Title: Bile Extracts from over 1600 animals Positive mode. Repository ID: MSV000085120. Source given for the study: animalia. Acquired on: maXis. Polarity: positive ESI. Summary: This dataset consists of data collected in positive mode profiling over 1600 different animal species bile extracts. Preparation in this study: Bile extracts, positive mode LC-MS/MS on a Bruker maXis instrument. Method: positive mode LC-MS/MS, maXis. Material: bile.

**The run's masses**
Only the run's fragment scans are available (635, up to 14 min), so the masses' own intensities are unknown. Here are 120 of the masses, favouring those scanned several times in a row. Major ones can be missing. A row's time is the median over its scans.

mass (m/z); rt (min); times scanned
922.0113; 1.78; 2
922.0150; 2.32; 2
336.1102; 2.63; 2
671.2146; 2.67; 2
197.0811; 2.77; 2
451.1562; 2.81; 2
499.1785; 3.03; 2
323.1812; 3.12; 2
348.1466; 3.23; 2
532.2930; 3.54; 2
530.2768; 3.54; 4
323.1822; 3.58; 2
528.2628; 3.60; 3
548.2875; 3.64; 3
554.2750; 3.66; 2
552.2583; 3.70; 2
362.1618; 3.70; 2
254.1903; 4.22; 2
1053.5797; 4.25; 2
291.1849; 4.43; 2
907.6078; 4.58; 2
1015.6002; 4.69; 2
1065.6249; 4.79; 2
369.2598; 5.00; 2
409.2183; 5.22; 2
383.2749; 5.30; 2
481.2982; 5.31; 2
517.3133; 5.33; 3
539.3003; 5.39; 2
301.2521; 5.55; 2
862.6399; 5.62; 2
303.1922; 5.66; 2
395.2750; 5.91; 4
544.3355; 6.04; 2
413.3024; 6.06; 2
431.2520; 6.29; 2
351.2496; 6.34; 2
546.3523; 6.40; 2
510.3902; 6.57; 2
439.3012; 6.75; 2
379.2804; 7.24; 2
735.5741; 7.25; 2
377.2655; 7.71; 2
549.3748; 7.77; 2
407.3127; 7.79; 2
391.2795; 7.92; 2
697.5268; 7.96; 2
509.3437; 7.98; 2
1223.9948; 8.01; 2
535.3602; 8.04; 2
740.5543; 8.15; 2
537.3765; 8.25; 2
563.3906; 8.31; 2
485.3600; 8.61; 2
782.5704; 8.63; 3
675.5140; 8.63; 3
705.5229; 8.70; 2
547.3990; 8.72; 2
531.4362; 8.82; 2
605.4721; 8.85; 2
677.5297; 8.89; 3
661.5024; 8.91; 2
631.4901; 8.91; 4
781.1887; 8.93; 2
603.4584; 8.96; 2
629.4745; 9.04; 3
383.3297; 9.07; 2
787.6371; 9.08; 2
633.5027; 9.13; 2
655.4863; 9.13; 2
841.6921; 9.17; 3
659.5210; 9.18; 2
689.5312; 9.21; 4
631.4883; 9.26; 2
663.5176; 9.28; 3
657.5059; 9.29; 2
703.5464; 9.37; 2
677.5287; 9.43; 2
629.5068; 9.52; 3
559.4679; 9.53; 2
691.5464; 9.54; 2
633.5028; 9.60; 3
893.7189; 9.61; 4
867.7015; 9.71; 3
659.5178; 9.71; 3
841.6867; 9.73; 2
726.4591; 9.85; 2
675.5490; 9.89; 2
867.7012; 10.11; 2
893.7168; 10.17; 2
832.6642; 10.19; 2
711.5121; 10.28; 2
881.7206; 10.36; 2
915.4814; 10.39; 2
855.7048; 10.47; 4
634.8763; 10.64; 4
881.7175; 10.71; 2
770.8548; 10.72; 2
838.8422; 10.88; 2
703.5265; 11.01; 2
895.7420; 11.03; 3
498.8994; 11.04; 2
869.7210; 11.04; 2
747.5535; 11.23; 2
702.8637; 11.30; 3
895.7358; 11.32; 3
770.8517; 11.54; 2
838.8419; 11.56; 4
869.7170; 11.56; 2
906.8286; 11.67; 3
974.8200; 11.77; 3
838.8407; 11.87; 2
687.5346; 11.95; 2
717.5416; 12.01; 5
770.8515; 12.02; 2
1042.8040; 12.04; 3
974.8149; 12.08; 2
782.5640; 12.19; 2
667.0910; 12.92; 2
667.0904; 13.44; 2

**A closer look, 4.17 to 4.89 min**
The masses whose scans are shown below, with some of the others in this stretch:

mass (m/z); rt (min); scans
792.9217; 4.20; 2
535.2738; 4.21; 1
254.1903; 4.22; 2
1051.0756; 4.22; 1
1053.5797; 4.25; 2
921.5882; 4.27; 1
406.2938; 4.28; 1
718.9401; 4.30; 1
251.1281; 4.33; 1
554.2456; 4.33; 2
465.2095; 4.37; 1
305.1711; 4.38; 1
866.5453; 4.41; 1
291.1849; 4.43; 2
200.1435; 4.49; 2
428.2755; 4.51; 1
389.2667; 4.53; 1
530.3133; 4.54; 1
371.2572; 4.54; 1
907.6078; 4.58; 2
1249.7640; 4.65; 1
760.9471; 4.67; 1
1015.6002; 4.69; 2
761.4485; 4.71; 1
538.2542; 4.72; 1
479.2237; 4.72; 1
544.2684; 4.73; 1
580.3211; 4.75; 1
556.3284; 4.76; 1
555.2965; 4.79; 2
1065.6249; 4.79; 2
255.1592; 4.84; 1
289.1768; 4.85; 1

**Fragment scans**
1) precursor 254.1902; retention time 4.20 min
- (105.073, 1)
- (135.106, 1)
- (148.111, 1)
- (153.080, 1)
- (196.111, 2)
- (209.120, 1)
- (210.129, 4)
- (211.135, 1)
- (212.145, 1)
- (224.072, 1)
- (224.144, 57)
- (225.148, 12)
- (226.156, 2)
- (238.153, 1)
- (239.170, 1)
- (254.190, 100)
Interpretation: The ion is C18H24N+.
Fragment ions:
  210.129 C15H16N+
  224.144 C16H18N+
  254.190 C18H24N+ precursor

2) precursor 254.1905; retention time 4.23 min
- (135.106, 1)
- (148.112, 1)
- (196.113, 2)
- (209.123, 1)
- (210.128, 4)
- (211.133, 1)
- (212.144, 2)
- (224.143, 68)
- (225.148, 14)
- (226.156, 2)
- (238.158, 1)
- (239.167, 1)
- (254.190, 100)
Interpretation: The ion is C18H24N+.
Fragment ions:
  210.128 C15H16N+
  224.143 C16H18N+
  254.190 C18H24N+ precursor

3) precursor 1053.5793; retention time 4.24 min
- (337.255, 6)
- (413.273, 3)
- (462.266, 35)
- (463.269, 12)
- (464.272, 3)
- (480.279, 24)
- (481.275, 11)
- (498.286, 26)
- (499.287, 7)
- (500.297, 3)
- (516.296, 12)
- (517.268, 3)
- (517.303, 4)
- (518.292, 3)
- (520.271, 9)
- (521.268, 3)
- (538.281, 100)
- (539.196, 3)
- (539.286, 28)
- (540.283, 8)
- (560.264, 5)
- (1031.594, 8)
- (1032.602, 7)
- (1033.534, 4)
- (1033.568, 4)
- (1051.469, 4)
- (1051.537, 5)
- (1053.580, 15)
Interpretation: The ion is C52H90N2NaO14S2+.

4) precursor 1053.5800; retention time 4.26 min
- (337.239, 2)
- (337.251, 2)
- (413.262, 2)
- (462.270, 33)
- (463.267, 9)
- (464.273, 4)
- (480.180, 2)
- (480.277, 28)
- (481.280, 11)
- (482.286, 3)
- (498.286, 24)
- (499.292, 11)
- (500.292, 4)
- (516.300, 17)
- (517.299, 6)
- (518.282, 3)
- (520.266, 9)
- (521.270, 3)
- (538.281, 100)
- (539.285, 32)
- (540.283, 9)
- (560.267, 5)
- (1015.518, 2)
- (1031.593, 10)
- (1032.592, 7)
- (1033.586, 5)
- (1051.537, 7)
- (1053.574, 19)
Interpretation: The ion is C52H90N2NaO14S2+.

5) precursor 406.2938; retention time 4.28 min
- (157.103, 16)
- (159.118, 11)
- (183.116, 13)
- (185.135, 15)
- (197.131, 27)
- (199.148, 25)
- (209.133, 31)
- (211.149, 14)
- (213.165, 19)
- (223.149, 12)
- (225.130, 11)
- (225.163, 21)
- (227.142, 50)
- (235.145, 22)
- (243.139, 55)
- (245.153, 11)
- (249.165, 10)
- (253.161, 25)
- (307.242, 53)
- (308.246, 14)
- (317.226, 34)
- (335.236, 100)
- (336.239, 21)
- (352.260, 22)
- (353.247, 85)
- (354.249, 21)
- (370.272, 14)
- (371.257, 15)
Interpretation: Ion C24H40NO4+, likely [M+H]+ of C24H39NO4; structure open. Class: Steroids and steroid derivatives.
Fragment ions:
  183.116 C14H15+
  197.131 C15H17+
  199.148 C15H19+
  209.133 C16H17+
  211.149 C16H19+
  213.165 C16H21+
  223.149 C17H19+
  245.153 C16H21O2+
  307.242 C23H31+
  317.226 C24H29+
  335.236 C24H31O+
  353.247 C24H33O2+
  370.272 C24H36NO2+
  371.257 C24H35O3+
Ranked candidates:
  CC(CCC(N)=O)C1CCC2C3C(O)CC4CC(O)CCC4(C)C3CC(=O)C12C as [M+H]+: 0.46
  3,12-Diketocholanic acid, CC(CCC(=O)O)C1CCC2C3CCC4CC(=O)CCC4(C)C3CC(=O)C12C as [M+NH4]+: 0.13
  CC(CCC(=O)O)C1CCC2C3C(O)CC4CC(N)CCC4(C)C3CC(=O)C12C as [M+H]+: 0.09
  not listed: 0.32

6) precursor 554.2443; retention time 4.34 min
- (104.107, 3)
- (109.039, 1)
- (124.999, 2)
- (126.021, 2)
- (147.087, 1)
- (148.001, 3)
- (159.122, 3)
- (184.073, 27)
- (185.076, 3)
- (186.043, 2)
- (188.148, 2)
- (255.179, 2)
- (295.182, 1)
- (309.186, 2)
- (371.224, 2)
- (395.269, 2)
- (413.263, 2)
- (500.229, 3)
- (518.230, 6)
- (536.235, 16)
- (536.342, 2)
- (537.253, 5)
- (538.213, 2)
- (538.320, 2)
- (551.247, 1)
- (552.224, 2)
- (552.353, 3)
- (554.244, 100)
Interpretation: C27H34FN7O3P+ fits the precursor's mass; [M+H]+ of C27H33FN7O3P. Structure not assigned.
Fragment ions:
  538.213 C26H30FN7O3P+
  554.244 C27H34FN7O3P+ precursor

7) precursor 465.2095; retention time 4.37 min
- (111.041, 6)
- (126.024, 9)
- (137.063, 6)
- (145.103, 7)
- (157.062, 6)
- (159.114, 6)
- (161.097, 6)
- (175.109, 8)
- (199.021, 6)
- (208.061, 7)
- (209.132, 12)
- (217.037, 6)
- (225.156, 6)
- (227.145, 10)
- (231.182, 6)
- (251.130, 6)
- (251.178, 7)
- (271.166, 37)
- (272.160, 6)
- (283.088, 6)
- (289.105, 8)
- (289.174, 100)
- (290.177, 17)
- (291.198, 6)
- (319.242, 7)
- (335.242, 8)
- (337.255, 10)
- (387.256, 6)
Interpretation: Ion formula probably C22H34NaO9+. Some main peaks are unassigned, so the spectrum may be mixed.

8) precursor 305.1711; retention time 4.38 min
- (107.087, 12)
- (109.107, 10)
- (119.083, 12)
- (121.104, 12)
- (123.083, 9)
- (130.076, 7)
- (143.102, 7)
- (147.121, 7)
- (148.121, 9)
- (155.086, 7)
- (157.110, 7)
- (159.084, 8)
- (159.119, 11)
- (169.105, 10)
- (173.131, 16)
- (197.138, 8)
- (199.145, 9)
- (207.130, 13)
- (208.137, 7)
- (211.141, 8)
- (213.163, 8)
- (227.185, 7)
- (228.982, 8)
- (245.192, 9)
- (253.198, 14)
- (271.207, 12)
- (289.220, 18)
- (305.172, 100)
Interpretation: Ion formula probably C16H26NaO4+. This ion alone may not settle the call.

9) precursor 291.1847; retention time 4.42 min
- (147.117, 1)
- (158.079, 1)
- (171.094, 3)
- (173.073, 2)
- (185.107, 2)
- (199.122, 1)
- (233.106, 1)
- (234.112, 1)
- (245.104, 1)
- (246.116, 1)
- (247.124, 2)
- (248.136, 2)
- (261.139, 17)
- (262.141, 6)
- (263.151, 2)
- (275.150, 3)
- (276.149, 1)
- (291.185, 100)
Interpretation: Ion formula probably C20H23N2+.
Fragment ions:
  185.107 C12H13N2+
  199.122 C13H15N2+
  247.124 C17H15N2+
  261.139 C18H17N2+
  291.185 C20H23N2+ precursor

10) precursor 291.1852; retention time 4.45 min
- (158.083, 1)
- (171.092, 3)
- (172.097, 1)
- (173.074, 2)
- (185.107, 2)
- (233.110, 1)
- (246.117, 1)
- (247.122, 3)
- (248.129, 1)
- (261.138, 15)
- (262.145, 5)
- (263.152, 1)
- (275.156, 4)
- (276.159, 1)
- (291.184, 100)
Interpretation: Ion formula probably C20H23N2+.
Fragment ions:
  171.092 C11H11N2+
  185.107 C12H13N2+
  247.122 C17H15N2+
  261.138 C18H17N2+
  263.152 C18H19N2+
  275.156 C19H19N2+
  291.184 C20H23N2+ precursor

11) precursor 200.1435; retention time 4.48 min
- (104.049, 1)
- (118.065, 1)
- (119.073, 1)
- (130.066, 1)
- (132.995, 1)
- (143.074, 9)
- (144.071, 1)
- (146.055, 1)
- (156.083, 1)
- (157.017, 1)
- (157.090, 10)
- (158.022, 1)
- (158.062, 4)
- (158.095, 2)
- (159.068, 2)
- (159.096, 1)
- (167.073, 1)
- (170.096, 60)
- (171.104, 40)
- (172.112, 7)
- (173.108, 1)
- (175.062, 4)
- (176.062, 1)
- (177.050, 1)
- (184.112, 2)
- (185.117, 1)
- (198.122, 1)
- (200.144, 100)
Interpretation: Ion C14H18N+, likely [M+H]+ of C14H17N; structure open. Class: Quinolines and derivatives.
Fragment ions:
  170.096 C12H12N+
  172.112 C12H14N+
  200.144 C14H18N+ precursor

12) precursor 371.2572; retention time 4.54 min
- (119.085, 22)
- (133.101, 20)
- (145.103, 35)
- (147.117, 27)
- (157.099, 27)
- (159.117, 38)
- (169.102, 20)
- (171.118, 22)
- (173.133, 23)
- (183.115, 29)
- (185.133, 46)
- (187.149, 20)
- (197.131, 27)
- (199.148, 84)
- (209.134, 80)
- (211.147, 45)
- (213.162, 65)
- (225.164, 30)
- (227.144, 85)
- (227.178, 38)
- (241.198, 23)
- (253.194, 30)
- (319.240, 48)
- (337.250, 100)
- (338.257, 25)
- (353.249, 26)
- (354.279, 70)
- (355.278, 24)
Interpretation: The ion is C24H35O3+. Class: Steroids and steroid derivatives.
Fragment ions:
  119.085 C9H11+
  133.101 C10H13+
  147.117 C11H15+
  159.117 C12H15+
  169.102 C13H13+
  173.133 C13H17+
  185.133 C14H17+
  187.149 C14H19+
  197.131 C15H17+
  199.148 C15H19+
  211.147 C16H19+
  213.162 C16H21+
  225.164 C17H21+
  227.144 C16H19O+
  227.178 C17H23+
  253.194 C19H25+
  353.249 C24H33O2+

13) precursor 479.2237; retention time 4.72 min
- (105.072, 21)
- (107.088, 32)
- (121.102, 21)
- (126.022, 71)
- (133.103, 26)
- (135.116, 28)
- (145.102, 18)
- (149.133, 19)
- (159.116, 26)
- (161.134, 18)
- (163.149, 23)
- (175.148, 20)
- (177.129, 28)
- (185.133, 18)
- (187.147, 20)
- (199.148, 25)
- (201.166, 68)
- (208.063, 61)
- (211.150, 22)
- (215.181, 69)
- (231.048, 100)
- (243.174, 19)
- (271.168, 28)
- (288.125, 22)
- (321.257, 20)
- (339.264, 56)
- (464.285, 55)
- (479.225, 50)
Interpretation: Low-mass fragments fit 163.149 C12H19+, 159.116 C12H15+, 149.133 C11H17+, 135.116 C10H15+, 121.102 C9H13+.

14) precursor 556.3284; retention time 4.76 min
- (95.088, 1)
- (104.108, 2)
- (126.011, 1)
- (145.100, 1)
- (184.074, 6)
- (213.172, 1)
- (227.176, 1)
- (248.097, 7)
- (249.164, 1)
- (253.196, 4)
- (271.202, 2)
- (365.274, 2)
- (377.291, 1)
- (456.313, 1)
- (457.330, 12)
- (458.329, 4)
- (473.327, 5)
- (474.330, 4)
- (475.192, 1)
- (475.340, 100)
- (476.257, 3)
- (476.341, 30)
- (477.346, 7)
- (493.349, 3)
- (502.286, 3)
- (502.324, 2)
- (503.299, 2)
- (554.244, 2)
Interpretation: [M+H-H2O]+ of C29H51NO8S; a weak lead is CC(CCC(O)C(C)C(=O)NCCS(=O)(=O)O)C1CCC2C3C(O)CC4CC(O)CCC4(C)C3CC(O)C12C or something close to it. Class: Steroids and steroid derivatives. A better scan would help confirm this.
Fragment ions:
  248.097 C10H18NO4S+
  457.330 C29H45O4+
  475.340 C29H47O5+

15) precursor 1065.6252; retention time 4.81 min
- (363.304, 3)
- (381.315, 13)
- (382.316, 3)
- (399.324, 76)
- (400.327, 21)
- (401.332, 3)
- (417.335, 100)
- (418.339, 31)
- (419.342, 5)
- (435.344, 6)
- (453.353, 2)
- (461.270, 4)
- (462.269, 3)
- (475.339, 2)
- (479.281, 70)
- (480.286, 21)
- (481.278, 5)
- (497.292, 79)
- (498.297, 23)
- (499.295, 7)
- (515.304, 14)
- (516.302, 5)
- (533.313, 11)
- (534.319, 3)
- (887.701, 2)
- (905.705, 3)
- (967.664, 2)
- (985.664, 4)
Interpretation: The ion is C54H97O16S2+. Class: Steroids and steroid derivatives.
Fragment ions:
  399.324 C27H43O2+
  417.335 C27H45O3+
  435.344 C27H47O4+
Ranked candidates for C27H48O8S [2M+H]+:
  5b-Cyprinol sulfate, CC(CCCC(CO)COS(=O)(=O)O)C1CCC2C3C(O)CC4CC(O)CCC4(C)C3CC(O)C12C: 0.24
  CC(CCCC(CO)COS(=O)(=O)O)C1CCC2C3C(O)CC4CC(O)CCC4(C)C3C(O)CC12C: 0.07
  CC(CCCC(C)(O)COS(=O)(=O)O)C1CCC2C3C(O)CC4CC(O)CCC4(C)C3CC(O)C12C: 0.03
  not listed: 0.66

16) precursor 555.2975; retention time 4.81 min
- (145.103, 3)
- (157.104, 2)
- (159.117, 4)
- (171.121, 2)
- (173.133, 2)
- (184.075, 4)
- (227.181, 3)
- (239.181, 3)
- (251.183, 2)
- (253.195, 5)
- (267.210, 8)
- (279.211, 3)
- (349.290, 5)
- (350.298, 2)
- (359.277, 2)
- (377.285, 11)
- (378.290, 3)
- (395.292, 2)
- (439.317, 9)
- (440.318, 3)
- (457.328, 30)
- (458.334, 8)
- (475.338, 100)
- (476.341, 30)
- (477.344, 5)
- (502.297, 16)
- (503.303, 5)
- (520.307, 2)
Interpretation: [M+Na]+ of C27H48O8S; a weak lead is 5b-Cyprinol sulfate, CC(CCCC(CO)COS(=O)(=O)O)C1CCC2C3C(O)CC4CC(O)CCC4(C)C3CC(O)C12C or something close to it. Class: Steroids and steroid derivatives.
Fragment ions:
  457.328 C27H46NaO4+
  475.338 C27H48NaO5+

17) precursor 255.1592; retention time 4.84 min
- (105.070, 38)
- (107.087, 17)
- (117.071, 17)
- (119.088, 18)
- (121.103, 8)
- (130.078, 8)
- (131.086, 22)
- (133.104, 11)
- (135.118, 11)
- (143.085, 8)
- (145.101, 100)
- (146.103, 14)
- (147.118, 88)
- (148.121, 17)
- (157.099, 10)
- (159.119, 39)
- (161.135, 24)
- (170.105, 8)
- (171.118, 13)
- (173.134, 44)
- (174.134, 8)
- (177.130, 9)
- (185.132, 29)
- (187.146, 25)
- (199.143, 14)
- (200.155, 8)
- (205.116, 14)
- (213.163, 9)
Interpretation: Ion formula probably C14H23O4+.

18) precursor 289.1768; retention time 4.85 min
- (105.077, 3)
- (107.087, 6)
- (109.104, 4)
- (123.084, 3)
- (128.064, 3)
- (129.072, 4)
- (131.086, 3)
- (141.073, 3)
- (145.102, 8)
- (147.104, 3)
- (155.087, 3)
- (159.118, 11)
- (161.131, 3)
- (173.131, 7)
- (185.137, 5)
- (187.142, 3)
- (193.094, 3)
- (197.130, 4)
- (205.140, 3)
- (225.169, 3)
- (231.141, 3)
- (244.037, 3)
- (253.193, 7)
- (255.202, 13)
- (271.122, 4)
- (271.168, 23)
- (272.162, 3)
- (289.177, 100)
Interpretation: Ion formula probably C16H26NaO3+.

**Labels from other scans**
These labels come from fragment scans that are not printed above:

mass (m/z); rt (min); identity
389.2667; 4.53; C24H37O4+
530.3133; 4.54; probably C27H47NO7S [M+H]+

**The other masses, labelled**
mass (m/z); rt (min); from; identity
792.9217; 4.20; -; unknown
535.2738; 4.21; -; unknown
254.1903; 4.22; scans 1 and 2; C18H24N+
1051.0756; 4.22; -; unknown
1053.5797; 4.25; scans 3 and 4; probably C52H90N2NaO14S2+
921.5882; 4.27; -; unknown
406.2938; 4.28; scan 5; probably C24H39NO4 [M+H]+
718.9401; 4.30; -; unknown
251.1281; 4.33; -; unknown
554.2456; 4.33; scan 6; probably C27H33FN7O3P [M+H]+
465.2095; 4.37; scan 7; tentatively C22H34NaO9+ (the spectrum may be mixed)
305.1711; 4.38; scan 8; tentatively C16H26NaO4+
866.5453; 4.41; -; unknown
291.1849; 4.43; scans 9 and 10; tentatively C20H23N2+
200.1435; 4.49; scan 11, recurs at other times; probably C14H17N [M+H]+ (perhaps background, or a peak's tail)
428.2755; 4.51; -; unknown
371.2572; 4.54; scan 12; C24H35O3+
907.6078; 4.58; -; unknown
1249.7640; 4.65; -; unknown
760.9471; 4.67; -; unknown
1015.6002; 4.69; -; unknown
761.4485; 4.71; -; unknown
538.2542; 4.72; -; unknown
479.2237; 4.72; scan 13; unknown
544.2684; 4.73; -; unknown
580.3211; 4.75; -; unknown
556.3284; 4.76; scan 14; tentatively CC(CCC(O)C(C)C(=O)NCCS(=O)(=O)O)C1CCC2C3C(O)CC4CC(O)CCC4(C)C3CC(O)C12C or an isomer, C29H51NO8S [M+H-H2O]+
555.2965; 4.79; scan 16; tentatively 5b-Cyprinol sulfate or an isomer, C27H48O8S [M+Na]+
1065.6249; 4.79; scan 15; C54H97O16S2+
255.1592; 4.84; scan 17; tentatively C14H23O4+
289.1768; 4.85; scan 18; tentatively C16H26NaO3+